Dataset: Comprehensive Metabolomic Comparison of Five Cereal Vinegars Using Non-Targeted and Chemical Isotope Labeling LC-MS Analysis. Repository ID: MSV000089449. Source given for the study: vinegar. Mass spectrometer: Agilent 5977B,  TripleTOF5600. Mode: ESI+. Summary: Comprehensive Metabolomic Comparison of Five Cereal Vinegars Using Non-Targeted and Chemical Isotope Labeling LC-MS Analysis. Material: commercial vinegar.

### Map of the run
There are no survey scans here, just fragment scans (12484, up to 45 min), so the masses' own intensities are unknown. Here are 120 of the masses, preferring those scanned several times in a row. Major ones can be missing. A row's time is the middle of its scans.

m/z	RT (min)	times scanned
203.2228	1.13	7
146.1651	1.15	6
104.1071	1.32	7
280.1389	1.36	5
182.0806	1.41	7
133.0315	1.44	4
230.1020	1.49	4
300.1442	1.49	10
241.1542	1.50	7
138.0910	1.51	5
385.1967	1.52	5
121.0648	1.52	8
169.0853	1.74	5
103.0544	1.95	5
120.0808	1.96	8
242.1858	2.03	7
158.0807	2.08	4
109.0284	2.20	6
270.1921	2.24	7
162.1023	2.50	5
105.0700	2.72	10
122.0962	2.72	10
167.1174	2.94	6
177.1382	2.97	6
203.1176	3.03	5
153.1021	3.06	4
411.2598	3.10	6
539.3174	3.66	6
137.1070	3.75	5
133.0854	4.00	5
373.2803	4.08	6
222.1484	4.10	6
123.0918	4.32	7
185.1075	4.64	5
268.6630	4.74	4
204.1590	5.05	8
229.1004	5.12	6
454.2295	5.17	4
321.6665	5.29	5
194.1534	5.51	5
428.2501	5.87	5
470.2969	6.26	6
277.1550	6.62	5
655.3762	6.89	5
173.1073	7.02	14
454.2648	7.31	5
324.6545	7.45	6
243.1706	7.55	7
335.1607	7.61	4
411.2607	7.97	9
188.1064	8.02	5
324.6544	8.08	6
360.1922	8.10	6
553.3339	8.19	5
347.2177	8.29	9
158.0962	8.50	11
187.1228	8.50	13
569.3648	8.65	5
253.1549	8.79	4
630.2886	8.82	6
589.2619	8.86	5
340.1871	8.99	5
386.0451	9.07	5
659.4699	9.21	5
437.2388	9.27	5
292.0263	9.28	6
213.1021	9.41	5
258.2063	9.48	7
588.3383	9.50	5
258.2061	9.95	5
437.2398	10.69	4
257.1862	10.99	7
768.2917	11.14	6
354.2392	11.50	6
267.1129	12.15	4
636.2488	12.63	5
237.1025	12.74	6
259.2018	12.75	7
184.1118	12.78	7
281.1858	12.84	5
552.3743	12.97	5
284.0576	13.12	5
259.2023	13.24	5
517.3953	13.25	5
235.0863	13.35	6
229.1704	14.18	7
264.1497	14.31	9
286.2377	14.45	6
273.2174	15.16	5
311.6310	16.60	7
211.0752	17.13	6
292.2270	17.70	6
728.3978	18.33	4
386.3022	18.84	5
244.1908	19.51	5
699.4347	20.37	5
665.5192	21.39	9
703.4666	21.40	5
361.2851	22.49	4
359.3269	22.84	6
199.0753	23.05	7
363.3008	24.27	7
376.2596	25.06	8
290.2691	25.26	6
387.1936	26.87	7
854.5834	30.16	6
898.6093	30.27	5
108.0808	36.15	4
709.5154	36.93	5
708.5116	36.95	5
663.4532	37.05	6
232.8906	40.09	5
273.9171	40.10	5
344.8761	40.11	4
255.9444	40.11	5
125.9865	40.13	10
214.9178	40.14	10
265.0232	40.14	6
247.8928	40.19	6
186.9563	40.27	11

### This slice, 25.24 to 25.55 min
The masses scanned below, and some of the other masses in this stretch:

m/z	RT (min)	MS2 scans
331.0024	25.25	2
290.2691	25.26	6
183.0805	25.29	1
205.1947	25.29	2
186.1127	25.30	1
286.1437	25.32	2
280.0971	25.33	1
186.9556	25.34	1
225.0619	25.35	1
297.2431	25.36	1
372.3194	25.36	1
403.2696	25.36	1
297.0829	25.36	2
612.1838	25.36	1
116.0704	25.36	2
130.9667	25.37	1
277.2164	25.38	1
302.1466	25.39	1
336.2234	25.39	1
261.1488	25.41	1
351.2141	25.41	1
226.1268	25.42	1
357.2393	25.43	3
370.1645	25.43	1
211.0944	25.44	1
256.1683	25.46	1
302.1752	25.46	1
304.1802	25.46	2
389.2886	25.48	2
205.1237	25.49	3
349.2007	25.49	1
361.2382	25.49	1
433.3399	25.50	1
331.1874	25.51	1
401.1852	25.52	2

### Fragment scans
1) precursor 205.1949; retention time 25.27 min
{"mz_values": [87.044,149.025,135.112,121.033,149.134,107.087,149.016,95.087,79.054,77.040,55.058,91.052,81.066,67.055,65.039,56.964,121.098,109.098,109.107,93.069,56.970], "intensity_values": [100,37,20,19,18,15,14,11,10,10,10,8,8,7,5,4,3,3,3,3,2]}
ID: Precursor loses C4H8 to 149.134. Best ion formula, uncertain: C15H25+. Some main peaks are unassigned, so the spectrum may be mixed.

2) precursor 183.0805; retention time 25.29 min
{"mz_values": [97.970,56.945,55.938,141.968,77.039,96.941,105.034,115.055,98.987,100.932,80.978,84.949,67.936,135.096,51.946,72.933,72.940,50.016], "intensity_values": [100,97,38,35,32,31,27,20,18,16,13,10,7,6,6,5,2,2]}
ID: Precursor loses C6H6 to 105.034. Fragments with one fitting formula: 115.055 C9H7+, 77.039 C6H5+. Formula: undetermined. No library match.

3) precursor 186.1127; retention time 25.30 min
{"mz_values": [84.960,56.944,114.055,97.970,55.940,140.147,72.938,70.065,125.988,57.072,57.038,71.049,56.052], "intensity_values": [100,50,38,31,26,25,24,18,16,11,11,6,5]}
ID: Best ion formula, uncertain: C9H16NO3+. The call may need more than this one scan. Some main peaks are unassigned, so the spectrum may be mixed.

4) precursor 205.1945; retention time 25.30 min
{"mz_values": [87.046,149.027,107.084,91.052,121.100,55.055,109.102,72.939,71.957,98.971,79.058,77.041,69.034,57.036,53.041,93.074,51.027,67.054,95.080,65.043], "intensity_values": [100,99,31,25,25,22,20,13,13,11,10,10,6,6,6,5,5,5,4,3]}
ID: Best ion formula, uncertain: C15H25+. Some main peaks are unassigned, so the spectrum may be mixed.

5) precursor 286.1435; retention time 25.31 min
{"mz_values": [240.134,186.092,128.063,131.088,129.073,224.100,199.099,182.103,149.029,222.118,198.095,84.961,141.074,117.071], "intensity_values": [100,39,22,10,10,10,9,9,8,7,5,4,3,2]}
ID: Composition C17H20NO3+; not identified further. A better scan would help confirm this.

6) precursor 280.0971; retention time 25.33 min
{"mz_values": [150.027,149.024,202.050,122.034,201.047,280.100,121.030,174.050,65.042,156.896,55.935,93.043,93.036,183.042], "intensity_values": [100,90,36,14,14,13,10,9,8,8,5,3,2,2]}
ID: Precursor loses C6H6 to 202.050. Best ion formula, uncertain: C17H14NO3+. (p = 0.53)

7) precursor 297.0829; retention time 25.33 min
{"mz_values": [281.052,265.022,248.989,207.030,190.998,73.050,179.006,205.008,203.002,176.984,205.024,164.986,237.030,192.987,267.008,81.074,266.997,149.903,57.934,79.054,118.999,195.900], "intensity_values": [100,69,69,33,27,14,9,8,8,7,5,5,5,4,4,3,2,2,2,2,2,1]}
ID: Reads as siloxane background ion. (p = 0.95)

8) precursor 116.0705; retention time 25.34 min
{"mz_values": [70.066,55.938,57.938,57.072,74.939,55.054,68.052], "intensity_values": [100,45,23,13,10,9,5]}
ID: Precursor loses CH2O2 to 70.066. [M+H]+ of C5H9NO2; probably Proline, O=C(O)C1CCCN1 or a near isomer. (p = 0.77). Class: Carboxylic acids and derivatives.
Chance of each structure for C5H9NO2 [M+H]+: Proline, O=C(O)C1CCCN1: 43% | other: 57%

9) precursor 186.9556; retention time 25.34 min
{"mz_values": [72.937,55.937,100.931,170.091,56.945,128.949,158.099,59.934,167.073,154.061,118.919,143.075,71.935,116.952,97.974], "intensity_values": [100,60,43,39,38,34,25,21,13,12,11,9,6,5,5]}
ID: Reads as inorganic or metal-containing ion. (p = 0.80)

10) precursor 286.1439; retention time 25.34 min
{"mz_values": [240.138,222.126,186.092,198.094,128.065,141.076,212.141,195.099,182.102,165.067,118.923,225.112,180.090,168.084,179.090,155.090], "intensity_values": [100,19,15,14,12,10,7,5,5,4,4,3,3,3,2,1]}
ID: Precursor loses CH2O2 to 240.138. Ion C17H20NO3+, likely [M+H]+ of C17H19NO3; structure open. A better scan would help confirm this. (p = 0.82)

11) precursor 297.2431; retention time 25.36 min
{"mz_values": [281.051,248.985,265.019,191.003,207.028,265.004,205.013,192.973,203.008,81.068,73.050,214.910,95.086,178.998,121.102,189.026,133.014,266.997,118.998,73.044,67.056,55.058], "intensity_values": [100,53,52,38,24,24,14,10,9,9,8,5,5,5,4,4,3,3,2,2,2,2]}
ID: Reads as siloxane background ion. (p = 0.95)

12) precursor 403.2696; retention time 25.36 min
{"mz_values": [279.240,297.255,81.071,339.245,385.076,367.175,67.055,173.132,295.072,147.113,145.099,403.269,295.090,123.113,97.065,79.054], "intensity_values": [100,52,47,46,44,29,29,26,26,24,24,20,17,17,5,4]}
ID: Fragments with one fitting formula: 173.132 C13H17+, 81.071 C6H9+, 67.055 C5H7+. Ranked ion formulas (unconfirmed): C22H35N4O3+ 0.08. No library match.

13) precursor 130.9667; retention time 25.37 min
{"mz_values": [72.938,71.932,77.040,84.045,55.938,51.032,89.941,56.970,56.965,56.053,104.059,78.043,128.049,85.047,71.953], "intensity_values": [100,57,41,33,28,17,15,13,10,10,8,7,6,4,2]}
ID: Reads as inorganic or metal-containing ion. (p = 0.80)

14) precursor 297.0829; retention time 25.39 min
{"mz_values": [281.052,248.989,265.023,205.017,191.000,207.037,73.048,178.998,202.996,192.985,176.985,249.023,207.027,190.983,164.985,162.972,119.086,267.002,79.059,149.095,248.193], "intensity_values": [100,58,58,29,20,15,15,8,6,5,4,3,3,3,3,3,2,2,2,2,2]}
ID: Reads as siloxane background ion. (p = 0.95)

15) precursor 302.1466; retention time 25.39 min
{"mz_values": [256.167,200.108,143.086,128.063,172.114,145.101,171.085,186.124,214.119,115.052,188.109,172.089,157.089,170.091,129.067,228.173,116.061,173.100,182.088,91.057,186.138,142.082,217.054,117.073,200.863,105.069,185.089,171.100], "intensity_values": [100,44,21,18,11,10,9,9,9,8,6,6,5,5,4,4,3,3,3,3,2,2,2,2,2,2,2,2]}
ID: Fragments with one fitting formula: 145.101 C11H13+, 143.086 C11H11+. Formula: undetermined. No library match.

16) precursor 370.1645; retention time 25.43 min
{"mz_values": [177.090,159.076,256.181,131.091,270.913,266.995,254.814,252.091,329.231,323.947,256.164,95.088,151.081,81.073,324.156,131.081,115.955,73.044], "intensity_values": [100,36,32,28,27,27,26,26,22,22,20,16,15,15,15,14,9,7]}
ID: Best ion formula, uncertain: C21H24NO5+.

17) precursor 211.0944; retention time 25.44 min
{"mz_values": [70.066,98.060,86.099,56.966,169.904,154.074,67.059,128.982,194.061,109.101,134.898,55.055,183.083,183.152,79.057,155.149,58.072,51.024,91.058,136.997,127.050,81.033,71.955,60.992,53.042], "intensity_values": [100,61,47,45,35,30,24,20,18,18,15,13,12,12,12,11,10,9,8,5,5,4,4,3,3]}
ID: Fragments with one fitting formula: 109.101 C8H13+, 55.055 C4H7+. Formula: undetermined. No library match.

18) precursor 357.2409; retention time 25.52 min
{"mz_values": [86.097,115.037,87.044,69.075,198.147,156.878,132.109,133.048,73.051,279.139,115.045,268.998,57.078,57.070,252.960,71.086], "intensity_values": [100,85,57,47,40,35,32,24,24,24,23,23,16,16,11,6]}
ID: Best ion formula, uncertain: C18H33N2O5+. A better scan would help confirm this.

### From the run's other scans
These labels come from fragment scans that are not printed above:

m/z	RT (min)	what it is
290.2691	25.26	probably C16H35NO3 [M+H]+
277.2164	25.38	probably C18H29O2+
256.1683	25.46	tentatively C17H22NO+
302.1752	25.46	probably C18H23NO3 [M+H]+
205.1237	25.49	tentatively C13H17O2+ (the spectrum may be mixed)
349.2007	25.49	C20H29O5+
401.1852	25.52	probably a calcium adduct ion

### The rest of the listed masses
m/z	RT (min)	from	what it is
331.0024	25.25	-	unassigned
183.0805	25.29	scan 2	unassigned
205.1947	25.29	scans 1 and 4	tentatively C15H25+ (the spectrum may be mixed)
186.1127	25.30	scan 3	tentatively C9H16NO3+ (the spectrum may be mixed)
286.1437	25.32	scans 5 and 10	probably C17H19NO3 [M+H]+
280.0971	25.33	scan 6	tentatively C17H14NO3+
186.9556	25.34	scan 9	probably an inorganic or metal-containing ion
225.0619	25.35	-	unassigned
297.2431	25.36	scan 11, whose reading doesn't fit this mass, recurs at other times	unassigned (perhaps background, or a peak's tail)
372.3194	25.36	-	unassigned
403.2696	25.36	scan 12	unassigned
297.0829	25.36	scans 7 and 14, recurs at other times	probably a siloxane background ion (perhaps background, or a peak's tail)
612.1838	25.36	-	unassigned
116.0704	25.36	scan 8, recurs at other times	likely Proline or an isomer, C5H9NO2 [M+H]+ (perhaps background, or a peak's tail)
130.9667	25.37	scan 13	probably an inorganic or metal-containing ion
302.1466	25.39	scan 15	unassigned
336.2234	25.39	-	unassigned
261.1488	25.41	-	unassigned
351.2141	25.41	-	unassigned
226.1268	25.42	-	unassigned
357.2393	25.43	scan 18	tentatively C18H33N2O5+
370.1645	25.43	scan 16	tentatively C21H24NO5+
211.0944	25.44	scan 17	unassigned
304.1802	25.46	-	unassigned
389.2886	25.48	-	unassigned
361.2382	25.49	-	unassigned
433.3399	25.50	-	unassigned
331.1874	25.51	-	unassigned